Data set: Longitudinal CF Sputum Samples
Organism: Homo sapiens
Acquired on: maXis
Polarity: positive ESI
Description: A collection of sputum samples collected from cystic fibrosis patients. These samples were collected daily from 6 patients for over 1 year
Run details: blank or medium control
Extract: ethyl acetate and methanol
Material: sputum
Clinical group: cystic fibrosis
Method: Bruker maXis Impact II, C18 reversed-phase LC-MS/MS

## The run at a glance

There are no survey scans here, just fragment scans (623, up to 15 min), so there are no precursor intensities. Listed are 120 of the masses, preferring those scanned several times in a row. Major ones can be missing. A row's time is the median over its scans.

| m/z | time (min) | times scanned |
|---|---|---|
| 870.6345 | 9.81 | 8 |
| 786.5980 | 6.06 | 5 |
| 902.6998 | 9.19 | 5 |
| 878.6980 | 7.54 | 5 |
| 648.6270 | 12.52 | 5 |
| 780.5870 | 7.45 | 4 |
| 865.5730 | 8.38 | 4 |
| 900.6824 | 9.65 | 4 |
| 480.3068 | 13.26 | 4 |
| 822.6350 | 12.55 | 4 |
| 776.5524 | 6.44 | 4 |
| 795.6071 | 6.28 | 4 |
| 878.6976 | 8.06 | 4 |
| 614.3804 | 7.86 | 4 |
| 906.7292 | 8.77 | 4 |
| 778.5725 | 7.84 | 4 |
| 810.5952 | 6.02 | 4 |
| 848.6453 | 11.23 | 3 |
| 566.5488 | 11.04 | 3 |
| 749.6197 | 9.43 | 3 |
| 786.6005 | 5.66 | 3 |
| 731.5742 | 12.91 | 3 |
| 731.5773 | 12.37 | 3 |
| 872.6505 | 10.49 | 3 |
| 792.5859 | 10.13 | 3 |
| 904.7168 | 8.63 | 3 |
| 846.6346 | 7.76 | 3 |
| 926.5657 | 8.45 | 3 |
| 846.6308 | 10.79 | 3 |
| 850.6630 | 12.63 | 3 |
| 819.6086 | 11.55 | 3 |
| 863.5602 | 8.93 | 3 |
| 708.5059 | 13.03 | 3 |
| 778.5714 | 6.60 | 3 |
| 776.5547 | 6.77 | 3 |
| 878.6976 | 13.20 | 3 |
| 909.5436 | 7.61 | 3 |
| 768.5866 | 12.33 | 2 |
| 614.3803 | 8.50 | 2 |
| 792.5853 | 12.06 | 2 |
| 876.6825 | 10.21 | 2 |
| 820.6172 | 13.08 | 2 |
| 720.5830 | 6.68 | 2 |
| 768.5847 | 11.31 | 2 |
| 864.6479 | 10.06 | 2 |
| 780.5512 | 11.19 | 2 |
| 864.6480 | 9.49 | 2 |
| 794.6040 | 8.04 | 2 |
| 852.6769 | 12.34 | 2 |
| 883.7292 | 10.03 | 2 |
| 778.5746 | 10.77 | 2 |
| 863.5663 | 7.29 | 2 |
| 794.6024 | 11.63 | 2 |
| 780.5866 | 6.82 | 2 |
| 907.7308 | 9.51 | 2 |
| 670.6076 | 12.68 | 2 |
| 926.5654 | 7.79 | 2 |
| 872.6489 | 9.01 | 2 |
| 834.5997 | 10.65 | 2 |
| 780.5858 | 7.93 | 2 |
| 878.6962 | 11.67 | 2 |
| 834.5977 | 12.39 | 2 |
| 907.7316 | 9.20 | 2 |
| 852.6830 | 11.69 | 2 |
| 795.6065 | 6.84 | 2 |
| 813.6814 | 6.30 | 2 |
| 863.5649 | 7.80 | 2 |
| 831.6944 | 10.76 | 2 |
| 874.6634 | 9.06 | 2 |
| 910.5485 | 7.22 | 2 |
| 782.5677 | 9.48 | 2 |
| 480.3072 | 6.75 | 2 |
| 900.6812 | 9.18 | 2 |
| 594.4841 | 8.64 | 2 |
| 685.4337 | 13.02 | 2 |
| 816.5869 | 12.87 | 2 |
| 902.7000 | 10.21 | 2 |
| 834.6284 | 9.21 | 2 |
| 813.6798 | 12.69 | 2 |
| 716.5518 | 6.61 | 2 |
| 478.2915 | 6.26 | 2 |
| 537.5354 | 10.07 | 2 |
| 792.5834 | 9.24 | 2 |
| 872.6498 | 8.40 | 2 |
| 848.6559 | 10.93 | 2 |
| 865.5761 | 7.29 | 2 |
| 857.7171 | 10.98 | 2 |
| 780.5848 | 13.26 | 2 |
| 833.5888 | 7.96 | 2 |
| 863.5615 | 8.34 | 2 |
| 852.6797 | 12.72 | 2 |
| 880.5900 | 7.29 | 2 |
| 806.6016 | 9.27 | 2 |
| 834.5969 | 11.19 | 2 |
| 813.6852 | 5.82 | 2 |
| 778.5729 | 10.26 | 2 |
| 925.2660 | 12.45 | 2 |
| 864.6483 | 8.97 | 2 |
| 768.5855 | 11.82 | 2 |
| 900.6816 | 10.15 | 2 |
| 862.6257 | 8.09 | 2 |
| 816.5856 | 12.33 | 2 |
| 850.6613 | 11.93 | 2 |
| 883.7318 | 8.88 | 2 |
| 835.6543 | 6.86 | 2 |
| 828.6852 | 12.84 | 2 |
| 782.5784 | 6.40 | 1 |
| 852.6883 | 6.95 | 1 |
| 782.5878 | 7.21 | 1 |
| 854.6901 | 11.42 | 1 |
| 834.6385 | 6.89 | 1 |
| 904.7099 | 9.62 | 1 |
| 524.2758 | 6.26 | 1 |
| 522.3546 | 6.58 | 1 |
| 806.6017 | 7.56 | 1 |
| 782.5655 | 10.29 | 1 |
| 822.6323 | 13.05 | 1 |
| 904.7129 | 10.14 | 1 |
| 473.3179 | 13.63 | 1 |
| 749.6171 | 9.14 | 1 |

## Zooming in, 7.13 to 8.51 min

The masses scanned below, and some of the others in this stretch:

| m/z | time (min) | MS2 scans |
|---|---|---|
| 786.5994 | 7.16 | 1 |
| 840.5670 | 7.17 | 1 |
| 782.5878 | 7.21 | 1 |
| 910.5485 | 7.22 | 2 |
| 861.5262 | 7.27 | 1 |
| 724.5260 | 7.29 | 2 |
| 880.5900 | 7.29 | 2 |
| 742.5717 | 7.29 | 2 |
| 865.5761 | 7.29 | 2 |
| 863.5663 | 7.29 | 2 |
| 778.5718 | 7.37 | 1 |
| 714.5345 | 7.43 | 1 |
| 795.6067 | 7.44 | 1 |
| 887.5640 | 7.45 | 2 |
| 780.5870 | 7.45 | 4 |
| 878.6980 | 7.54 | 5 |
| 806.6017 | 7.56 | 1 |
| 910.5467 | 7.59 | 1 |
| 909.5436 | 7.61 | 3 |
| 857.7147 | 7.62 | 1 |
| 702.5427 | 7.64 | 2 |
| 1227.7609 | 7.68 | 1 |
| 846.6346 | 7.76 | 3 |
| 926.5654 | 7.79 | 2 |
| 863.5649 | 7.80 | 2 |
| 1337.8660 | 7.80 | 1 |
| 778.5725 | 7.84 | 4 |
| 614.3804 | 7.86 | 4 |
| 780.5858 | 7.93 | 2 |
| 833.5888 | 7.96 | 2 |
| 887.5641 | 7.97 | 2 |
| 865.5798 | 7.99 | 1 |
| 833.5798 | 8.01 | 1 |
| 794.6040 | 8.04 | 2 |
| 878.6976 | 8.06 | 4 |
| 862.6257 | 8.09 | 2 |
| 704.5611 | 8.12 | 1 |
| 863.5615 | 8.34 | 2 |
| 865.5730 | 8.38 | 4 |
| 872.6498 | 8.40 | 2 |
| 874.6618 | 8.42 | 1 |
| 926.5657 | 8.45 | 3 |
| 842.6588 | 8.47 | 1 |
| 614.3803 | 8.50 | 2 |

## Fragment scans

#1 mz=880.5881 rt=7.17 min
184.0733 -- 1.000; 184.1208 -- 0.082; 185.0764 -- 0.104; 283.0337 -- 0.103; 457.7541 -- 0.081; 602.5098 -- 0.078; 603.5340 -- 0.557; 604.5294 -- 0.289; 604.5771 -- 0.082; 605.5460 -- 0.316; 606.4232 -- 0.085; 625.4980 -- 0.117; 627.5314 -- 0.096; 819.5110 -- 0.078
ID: Best ion formula, uncertain: C45H87NO13P+. This ion alone may not settle the call.
Assigned peaks: m/z 283.0337 C12H12O6P+; m/z 602.5098 C38H68NO4+; m/z 603.5340 C39H71O4+; m/z 604.5294 C38H70NO4+

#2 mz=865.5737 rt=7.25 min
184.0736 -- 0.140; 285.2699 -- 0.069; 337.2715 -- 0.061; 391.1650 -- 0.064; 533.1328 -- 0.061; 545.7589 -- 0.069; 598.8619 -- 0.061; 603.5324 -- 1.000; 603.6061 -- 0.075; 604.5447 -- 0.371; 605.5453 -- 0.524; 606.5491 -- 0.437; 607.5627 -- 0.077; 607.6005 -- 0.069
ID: A weak lead: PI 36:1, C45H85O13P, [M+H]+. A better scan would help confirm this.
Assigned peaks: m/z 337.2715 C21H37O3+; m/z 603.5324 C39H71O4+; m/z 603.6061 C41H79O2+; m/z 607.5627 C39H75O4+; m/z 607.6005 C40H79O3+

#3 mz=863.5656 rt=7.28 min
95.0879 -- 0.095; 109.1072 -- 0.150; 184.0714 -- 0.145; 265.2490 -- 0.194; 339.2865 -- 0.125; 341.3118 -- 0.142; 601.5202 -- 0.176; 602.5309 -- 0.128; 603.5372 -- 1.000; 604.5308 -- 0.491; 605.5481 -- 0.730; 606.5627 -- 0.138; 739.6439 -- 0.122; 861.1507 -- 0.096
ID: Best ion formula, uncertain: C45H84O13P+.
Assigned peaks: m/z 339.2865 C21H39O3+; m/z 601.5202 C39H69O4+; m/z 603.5372 C39H71O4+; m/z 605.5481 C39H73O4+

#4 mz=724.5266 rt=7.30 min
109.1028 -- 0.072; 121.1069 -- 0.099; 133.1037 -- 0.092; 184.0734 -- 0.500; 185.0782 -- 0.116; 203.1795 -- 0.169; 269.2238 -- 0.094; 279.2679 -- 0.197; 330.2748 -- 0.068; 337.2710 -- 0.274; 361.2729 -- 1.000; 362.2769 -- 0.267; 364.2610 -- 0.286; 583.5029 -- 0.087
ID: Ion formula C41H75NO7P+; adduct and structure open. Likely class: Glycerophospholipids.
Assigned peaks: m/z 203.1795 C15H23+; m/z 269.2238 C20H29+; m/z 279.2679 C19H35O+; m/z 337.2710 C21H37O3+; m/z 361.2729 C23H37O3+; m/z 583.5029 C39H67O3+ (C2H8NO4P lost)

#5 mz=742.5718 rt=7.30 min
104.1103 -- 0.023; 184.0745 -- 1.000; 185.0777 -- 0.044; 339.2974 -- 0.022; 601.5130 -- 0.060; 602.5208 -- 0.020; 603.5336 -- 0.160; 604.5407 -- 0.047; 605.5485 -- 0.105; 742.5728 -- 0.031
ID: ether phosphatidylcholine; PC O-34:3; C42H80NO7P; [M+H]+.
Assigned peaks: m/z 603.5336 C39H71O4+ (C3H10NO3P lost); m/z 604.5407 C35H75NO4P+ (C7H6O3 lost); m/z 605.5485 C39H73O4+ (C3H8NO3P lost); m/z 742.5728 C42H81NO7P+ precursor

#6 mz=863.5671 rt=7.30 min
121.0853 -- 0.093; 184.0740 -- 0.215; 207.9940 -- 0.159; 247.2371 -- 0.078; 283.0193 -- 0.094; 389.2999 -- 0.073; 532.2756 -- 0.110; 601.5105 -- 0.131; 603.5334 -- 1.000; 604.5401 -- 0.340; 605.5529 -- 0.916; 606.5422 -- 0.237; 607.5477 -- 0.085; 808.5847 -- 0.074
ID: A weak lead: PI 36:2, C45H83O13P, [M+H]+.
Assigned peaks: m/z 121.0853 C5H13O3+; m/z 283.0193 C8H12O9P+; m/z 603.5334 C39H71O4+; m/z 605.5529 C39H73O4+

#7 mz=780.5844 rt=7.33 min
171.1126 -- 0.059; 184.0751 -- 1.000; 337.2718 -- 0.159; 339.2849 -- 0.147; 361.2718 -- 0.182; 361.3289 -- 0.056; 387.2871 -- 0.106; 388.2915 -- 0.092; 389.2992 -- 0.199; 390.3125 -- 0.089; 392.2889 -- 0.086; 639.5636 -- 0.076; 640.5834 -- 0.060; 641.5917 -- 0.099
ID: Best ion formula, uncertain: C45H83NO7P+. Likely class: Glycerophospholipids.
Assigned peaks: m/z 337.2718 C21H37O3+; m/z 361.2718 C23H37O3+; m/z 361.3289 C21H45O4+; m/z 387.2871 C25H39O3+; m/z 392.2889 C20H43NO4P+

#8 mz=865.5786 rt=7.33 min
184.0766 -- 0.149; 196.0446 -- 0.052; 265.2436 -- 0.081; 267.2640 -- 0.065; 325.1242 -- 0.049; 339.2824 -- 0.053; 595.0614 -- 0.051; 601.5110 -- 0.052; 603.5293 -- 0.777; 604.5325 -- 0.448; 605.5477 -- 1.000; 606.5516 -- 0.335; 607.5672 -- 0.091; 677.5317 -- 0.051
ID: Probably PI 36:1, C45H85O13P, as [M+H]+.
Assigned peaks: m/z 325.1242 C23H17O2+; m/z 605.5477 C39H73O4+; m/z 607.5672 C39H75O4+; m/z 677.5317 C41H73O7+

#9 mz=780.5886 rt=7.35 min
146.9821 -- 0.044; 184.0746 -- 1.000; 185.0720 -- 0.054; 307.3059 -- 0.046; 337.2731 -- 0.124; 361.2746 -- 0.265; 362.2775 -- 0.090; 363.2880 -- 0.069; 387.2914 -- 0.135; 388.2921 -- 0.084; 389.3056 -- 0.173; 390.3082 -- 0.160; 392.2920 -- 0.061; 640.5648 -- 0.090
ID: Best ion formula, uncertain: C45H83NO7P+.
Assigned peaks: m/z 337.2731 C21H37O3+; m/z 361.2746 C23H37O3+; m/z 363.2880 C23H39O3+; m/z 389.3056 C25H41O3+; m/z 640.5648 C42H74NO3+ (C3H9O4P lost)

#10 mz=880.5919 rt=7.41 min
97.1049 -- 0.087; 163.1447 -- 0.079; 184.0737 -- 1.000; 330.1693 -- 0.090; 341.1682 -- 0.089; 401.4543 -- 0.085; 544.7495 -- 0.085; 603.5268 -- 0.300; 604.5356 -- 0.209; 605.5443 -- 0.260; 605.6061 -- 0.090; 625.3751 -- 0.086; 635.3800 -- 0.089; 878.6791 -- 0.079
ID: Elutes with scan 6, and together they fit one molecule, C45H83O13P, as [M+H]+ there and [M+NH4]+ here. So this ion is probably C45H87NO13P+.
Assigned peaks: m/z 604.5356 C35H75NO4P+; m/z 635.3800 C28H60O13P+

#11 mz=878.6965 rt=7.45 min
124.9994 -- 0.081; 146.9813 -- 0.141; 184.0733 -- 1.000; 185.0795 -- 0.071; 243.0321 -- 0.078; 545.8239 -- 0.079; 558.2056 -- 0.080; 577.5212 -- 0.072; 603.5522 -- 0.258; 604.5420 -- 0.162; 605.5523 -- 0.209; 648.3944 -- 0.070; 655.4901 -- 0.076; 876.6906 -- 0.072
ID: Best ion formula, uncertain: C52H97NO7P+.
Assigned peaks: m/z 124.9994 C2H6O4P+; m/z 577.5212 C37H69O4+; m/z 604.5420 C35H75NO4P+; m/z 605.5523 C39H73O4+

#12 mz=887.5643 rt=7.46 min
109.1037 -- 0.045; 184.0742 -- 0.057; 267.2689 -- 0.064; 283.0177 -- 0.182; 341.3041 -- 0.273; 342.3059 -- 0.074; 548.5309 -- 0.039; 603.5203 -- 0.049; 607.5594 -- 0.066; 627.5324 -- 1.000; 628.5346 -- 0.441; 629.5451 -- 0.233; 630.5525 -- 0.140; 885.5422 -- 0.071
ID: Likely formula C47H83O13P ([M+H]+, ion C47H84O13P+). Likely class: Glycerophospholipids.
Assigned peaks: m/z 267.2689 C18H35O+; m/z 341.3041 C21H41O3+; m/z 627.5324 C41H71O4+

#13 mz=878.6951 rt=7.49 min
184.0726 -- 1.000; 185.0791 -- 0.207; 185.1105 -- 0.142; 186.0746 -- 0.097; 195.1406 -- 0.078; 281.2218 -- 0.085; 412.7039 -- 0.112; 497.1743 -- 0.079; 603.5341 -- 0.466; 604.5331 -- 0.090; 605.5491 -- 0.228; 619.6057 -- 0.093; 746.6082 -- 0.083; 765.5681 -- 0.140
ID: [M+H]+ of PC O-44:5, C52H96NO7P (rule-based lipid annotation).
Assigned peaks: m/z 186.0746 C8H12NO4+; m/z 281.2218 C14H34O3P+; m/z 603.5341 C39H71O4+; m/z 605.5491 C39H73O4+; m/z 619.6057 C41H79O3+

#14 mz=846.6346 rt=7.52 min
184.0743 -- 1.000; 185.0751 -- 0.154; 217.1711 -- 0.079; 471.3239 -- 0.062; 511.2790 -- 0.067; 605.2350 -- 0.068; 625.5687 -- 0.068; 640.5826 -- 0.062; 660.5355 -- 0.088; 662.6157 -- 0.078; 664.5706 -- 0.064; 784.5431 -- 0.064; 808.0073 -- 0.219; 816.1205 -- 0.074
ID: Lipid: PC O-42:7 (C50H88NO7P, [M+H]+). Sum composition; the individual chains are not resolved.
Assigned peaks: m/z 471.3239 C26H48O5P+; m/z 511.2790 C27H44O7P+; m/z 625.5687 C39H78O3P+; m/z 660.5355 C37H75NO6P+ (C13H14O lost)

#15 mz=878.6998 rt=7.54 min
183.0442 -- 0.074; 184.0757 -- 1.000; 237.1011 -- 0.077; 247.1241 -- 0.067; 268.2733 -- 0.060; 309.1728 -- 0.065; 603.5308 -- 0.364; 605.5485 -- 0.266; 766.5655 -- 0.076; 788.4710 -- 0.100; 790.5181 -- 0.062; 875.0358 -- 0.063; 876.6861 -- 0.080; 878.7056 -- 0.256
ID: A weak lead: PC O-44:5, C52H96NO7P, [M+H]+.
Assigned peaks: m/z 183.0442 C12H7O2+; m/z 603.5308 C39H71O4+; m/z 605.5485 C39H73O4+; m/z 766.5655 C44H81NO7P+ (C8H16 lost); m/z 878.7056 C52H97NO7P+ precursor

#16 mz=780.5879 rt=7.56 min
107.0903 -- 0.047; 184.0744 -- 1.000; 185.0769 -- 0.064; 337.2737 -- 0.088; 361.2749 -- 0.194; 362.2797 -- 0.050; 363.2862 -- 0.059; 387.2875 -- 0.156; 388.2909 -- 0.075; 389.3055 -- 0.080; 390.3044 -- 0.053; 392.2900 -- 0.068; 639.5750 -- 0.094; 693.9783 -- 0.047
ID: Best ion formula, uncertain: C45H83NO7P+. Likely class: Glycerophospholipids.
Assigned peaks: m/z 337.2737 C21H37O3+; m/z 361.2749 C23H37O3+; m/z 363.2862 C23H39O3+; m/z 387.2875 C25H39O3+; m/z 389.3055 C25H41O3+; m/z 392.2900 C20H43NO4P+; m/z 639.5750 C43H75O3+ (C2H8NO4P lost)

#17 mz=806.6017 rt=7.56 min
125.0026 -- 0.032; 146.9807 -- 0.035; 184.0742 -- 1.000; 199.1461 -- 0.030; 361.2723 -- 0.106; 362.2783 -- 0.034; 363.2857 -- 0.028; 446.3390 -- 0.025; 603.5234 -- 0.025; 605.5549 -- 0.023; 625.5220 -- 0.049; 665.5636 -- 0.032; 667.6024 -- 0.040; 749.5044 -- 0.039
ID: Best ion formula, uncertain: C47H85NO7P+. A better scan would help confirm this.
Assigned peaks: m/z 361.2723 C23H37O3+; m/z 625.5220 C41H69O4+ (C6H16NO3P lost)

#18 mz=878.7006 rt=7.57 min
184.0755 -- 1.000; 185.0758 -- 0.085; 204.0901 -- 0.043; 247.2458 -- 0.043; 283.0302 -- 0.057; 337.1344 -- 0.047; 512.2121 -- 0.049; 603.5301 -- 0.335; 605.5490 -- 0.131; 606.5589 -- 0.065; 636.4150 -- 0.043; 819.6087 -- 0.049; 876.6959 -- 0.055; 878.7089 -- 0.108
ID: Probably PC O-44:5, C52H96NO7P, as [M+H]+.
Assigned peaks: m/z 605.5490 C39H73O4+

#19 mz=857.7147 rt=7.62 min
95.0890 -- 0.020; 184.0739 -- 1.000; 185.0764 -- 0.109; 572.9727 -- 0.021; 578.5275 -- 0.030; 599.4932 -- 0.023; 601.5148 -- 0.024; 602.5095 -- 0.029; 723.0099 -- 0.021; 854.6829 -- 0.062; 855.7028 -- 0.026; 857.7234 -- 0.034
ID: A weak lead: PC O-42:2, C50H98NO7P, [M+H]+. The selected precursor is its M+1 isotope peak.

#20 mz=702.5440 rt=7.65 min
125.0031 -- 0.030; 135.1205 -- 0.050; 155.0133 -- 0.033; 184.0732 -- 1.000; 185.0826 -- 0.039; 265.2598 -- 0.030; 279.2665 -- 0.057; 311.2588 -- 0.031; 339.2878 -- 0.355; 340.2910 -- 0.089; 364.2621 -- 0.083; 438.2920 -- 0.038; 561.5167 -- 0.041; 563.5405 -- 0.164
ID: Ion formula C39H77NO7P+; adduct and structure open. Likely class: Glycerophospholipids.
Assigned peaks: m/z 279.2665 C19H35O+; m/z 339.2878 C21H39O3+; m/z 563.5405 C37H71O3+ (C2H6NO4P lost)

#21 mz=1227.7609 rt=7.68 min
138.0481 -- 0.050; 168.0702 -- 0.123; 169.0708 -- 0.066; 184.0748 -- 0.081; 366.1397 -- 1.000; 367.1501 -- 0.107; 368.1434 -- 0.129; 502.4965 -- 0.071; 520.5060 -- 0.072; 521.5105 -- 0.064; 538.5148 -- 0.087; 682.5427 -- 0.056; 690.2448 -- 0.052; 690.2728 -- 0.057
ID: Best ion formula, uncertain: C60H111N2O23+.
Chance of each structure for C60H110N2O23 [M+H]+: 0.10 Gb4Cer d18:1/16:0, CCCCCCCCCCCCCC=CC(O)C(COC1OC(CO)C(OC2OC(CO)C(OC3OC(CO)C(O)C(OC4OC(CO)C(O)C(O)C4NC(C)=O)C3O)C(O)C2O)C(O)C1O)NC(=O)CCCCCCCCCCCCCCC; 0.08 GA1 d18:1/16:0, CCCCCCCCCCCCCC=CC(O)C(COC1OC(CO)C(OC2OC(CO)C(OC3OC(CO)C(O)C(OC4OC(CO)C(O)C(O)C4O)C3NC(C)=O)C(O)C2O)C(O)C1O)NC(=O)CCCCCCCCCCCCCCC; 0.08 GA1 d18:0/32:6, CCCCCCCCCC=CCCCCC(=O)NC(COC1OC(CO)C(OC2OC(CO)C(OC3OC(CO)C(O)C(OC4OC(CO)C(O)C(O)C4O)C3NC(C)=O)C(O)C2O)C(O)C1O)C(O)CCCCCCCCCCCCCCC; 0.06 GA1 d18:0/28:5, CCCCCCC=CCCCCCCCC(=O)NC(COC1OC(CO)C(OC2OC(CO)C(OC3OC(CO)C(O)C(OC4OC(CO)C(O)C(O)C4O)C3NC(C)=O)C(O)C2O)C(O)C1O)C(O)CCCCCCCCCCCCCCC; 0.05 GA1 d20:0/14:1, CCCCC=CCCCCCCCC(=O)NC(COC1OC(CO)C(OC2OC(CO)C(OC3OC(CO)C(O)C(OC4OC(CO)C(O)C(O)C4O)C3NC(C)=O)C(O)C2O)C(O)C1O)C(O)CCCCCCCCCCCCCCCCC; 0.63 not listed
Assigned peaks: m/z 169.0708 C5H13O6+; m/z 366.1397 C14H24NO10+; m/z 502.4965 C34H64NO+

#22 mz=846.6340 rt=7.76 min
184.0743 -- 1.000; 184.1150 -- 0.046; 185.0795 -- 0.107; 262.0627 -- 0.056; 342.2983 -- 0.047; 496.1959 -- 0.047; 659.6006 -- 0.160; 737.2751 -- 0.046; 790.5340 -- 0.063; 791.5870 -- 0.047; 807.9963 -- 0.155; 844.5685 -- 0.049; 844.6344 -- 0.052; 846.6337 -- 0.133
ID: Best ion formula, uncertain: C48H90NNaO7P+. This ion alone may not settle the call.
Assigned peaks: m/z 342.2983 C20H40NO3+; m/z 659.6006 C43H79O4+ (C5H11NNaO3P lost); m/z 846.6337 C48H90NNaO7P+ precursor

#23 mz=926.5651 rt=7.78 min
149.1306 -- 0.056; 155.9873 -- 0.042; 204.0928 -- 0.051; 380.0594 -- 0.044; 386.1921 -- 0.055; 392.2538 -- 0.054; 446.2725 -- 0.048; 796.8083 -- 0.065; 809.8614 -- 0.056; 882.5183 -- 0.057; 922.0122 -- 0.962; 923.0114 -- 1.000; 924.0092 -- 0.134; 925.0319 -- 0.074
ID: Best ion formula, uncertain: C47H86NNaO13P+. This ion alone may not settle the call. Some main peaks are unassigned, so the spectrum may be mixed.

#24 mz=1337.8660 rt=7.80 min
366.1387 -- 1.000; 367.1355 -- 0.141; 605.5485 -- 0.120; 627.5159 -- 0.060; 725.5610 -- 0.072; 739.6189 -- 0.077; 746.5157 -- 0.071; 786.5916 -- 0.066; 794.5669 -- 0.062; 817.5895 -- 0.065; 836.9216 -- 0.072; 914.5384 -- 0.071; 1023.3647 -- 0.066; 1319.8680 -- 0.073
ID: Best ion formula, uncertain: C68H125N2O23+.
Chance of each structure for C68H124N2O23 [M+H]+: 0.13 Gb4Cer d18:1/24:1, CCCCCCCCC=CCCCCCCCCCCCCCC(=O)NC(COC1OC(CO)C(OC2OC(CO)C(OC3OC(CO)C(O)C(OC4OC(CO)C(O)C(O)C4NC(C)=O)C3O)C(O)C2O)C(O)C1O)C(O)C=CCCCCCCCCCCCCC; 0.07 GA1 d18:1/24:1, CCCCCCCCC=CCCCCCCCCCCCCCC(=O)NC(COC1OC(CO)C(OC2OC(CO)C(OC3OC(CO)C(O)C(OC4OC(CO)C(O)C(O)C4O)C3NC(C)=O)C(O)C2O)C(O)C1O)C(O)C=CCCCCCCCCCCCCC; 0.06 GA1 d20:0/22:2, CCCCCC=CCC=CCCCCCCCCCCCC(=O)NC(COC1OC(CO)C(OC2OC(CO)C(OC3OC(CO)C(O)C(OC4OC(CO)C(O)C(O)C4O)C3NC(C)=O)C(O)C2O)C(O)C1O)C(O)CCCCCCCCCCCCCCCCC; 0.04 iGb4Cer d18:1/24:1, CCCCCCCCC=CCCCCCCCCCCCCCC(=O)NC(COC1OC(CO)C(OC2OC(CO)C(O)C(OC3OC(CO)C(O)C(OC4OC(CO)C(O)C(O)C4NC(C)=O)C3O)C2O)C(O)C1O)C(O)C=CCCCCCCCCCCCCC; 0.03 GA1 d20:1/22:1, CCCCCCCCC=CCCCCCCCCCCCC(=O)NC(COC1OC(CO)C(OC2OC(CO)C(OC3OC(CO)C(O)C(OC4OC(CO)C(O)C(O)C4O)C3NC(C)=O)C(O)C2O)C(O)C1O)C(O)C=CCCCCCCCCCCCCCCC; 0.67 not listed
Assigned peaks: m/z 366.1387 C14H24NO10+

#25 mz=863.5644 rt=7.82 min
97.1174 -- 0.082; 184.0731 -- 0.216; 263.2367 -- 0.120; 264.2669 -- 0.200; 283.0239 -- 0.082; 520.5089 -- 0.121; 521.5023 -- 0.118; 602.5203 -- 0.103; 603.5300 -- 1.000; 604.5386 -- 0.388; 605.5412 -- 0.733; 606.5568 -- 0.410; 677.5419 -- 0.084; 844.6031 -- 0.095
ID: Likely formula C45H83O13P ([M+H]+, ion C45H84O13P+). Likely class: Glycerophospholipids.
Assigned peaks: m/z 263.2367 C18H31O+; m/z 521.5023 C38H65+; m/z 677.5419 C38H78O7P+ (C7H6O6 lost)

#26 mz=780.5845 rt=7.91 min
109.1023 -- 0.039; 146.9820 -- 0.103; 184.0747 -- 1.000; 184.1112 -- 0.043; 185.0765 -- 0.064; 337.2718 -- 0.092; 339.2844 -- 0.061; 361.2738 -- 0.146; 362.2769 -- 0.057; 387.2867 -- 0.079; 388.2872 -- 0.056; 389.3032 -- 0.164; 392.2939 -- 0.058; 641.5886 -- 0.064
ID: Best ion formula, uncertain: C45H83NO7P+.
Assigned peaks: m/z 184.1112 C13H14N+; m/z 337.2718 C21H37O3+; m/z 361.2738 C23H37O3+; m/z 387.2867 C25H39O3+; m/z 389.3032 C25H41O3+; m/z 641.5886 C43H77O3+ (C2H6NO4P lost)

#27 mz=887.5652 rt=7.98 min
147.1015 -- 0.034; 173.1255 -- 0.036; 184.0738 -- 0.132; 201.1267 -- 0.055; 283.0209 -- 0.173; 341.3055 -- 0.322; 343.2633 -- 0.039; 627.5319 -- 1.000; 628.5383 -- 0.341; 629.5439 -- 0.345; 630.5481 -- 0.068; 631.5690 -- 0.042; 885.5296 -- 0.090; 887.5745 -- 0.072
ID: A weak lead: PI 36:1, C45H85O13P, [M+Na]+. This ion alone may not settle the call.
Assigned peaks: m/z 201.1267 C14H17O+; m/z 341.3055 C21H41O3+; m/z 631.5690 C41H75O4+

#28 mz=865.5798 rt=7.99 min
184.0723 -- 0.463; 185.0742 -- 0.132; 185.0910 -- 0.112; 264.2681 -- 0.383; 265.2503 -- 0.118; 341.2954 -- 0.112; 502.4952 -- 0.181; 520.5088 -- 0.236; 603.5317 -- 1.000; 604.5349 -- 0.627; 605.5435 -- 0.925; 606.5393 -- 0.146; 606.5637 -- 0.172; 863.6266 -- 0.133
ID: Formula: undetermined. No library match.

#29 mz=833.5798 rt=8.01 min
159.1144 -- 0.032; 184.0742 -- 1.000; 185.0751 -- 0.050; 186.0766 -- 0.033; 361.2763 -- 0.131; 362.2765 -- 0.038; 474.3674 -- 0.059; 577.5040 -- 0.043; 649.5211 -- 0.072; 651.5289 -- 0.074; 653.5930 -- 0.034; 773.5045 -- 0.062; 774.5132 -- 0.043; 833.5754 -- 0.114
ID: Best ion formula, uncertain: C47H82N2O8P+.
Assigned peaks: m/z 773.5045 C45H74O8P+ (C2H8N2 lost); m/z 833.5754 C47H82N2O8P+ precursor

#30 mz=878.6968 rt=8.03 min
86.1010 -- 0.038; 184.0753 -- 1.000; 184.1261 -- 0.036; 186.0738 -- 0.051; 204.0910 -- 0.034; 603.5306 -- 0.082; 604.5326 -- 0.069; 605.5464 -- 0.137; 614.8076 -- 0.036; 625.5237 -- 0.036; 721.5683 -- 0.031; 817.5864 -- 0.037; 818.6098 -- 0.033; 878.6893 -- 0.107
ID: A weak lead: PC O-44:5, C52H96NO7P, [M+H]+.
Assigned peaks: m/z 603.5306 C39H71O4+; m/z 605.5464 C39H73O4+; m/z 878.6893 C52H97NO7P+ precursor

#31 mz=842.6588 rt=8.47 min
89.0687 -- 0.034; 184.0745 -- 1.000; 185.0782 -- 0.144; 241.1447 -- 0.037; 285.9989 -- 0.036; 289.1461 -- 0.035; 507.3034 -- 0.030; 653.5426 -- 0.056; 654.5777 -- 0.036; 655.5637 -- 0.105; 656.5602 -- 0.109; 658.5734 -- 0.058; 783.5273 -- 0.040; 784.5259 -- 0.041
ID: Likely formula C48H92NO8P ([M+H]+, ion C48H93NO8P+). Likely class: Glycerophospholipids.
Assigned peaks: m/z 653.5426 C36H78O7P+ (C12H15NO lost); m/z 658.5734 C42H76NO4+

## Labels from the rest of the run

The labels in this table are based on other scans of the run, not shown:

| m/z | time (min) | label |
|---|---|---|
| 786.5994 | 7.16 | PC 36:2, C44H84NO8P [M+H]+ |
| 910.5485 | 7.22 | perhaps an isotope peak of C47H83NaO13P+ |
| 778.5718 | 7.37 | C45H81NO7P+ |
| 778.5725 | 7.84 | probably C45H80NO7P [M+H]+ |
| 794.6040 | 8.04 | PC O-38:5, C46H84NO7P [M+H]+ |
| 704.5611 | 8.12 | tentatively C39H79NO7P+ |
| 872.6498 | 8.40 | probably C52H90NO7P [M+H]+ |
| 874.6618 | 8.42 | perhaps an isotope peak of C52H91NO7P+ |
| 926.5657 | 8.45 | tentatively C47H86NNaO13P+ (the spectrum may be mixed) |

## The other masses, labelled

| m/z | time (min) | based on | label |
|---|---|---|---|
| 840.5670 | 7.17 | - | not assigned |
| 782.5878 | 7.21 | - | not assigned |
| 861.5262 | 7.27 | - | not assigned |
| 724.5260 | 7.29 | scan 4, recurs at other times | C41H75NO7P+ (perhaps background, or a peak's tail) |
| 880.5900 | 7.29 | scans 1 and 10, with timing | probably [M+NH4]+ of the molecule that gives 863.5663 (tentatively PI 36:2) |
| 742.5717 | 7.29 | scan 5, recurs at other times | PC O-34:3, C42H80NO7P [M+H]+ (perhaps background, or a peak's tail) |
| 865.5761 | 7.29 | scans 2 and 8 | likely PI 36:1, C45H85O13P [M+H]+ |
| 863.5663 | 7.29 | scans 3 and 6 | tentatively PI 36:2, C45H83O13P [M+H]+ |
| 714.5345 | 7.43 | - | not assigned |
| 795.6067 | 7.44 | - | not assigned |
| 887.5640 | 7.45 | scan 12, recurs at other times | probably C47H83O13P [M+H]+ (perhaps background, or a peak's tail) |
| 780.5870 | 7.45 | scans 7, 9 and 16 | tentatively C45H83NO7P+ |
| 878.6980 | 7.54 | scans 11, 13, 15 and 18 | PC O-44:5, C52H96NO7P [M+H]+ |
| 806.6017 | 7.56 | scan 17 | tentatively C47H85NO7P+ |
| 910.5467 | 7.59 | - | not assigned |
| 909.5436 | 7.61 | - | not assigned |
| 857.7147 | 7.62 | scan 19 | perhaps an isotope peak of C50H99NO7P+ |
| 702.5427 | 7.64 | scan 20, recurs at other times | C39H77NO7P+ (perhaps background, or a peak's tail) |
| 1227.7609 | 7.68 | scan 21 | tentatively C60H111N2O23+ |
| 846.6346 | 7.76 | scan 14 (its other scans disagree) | PC O-42:7, C50H88NO7P [M+H]+ |
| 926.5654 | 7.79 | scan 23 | tentatively C47H86NNaO13P+ (the spectrum may be mixed) |
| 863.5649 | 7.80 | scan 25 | probably C45H83O13P [M+H]+ |
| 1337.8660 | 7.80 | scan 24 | tentatively C68H125N2O23+ |
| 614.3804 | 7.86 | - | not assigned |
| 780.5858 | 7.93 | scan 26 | tentatively C45H83NO7P+ |
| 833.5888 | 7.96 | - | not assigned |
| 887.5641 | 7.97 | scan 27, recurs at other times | tentatively PI 36:1, C45H85O13P [M+Na]+ (perhaps background, or a peak's tail) |
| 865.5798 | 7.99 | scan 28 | not assigned |
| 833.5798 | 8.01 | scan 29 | tentatively C47H82N2O8P+ |
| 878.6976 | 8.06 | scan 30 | tentatively PC O-44:5, C52H96NO7P [M+H]+ |
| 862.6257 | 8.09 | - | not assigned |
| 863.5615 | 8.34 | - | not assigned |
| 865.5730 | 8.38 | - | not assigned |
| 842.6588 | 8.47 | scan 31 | probably C48H92NO8P [M+H]+ |
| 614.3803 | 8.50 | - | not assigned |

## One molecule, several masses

- At 7.29 min, 2 masses probably come from one molecule, tentatively PI 36:2 (C45H83O13P): 863.5663 [M+H]+ and 880.5900 [M+NH4]+.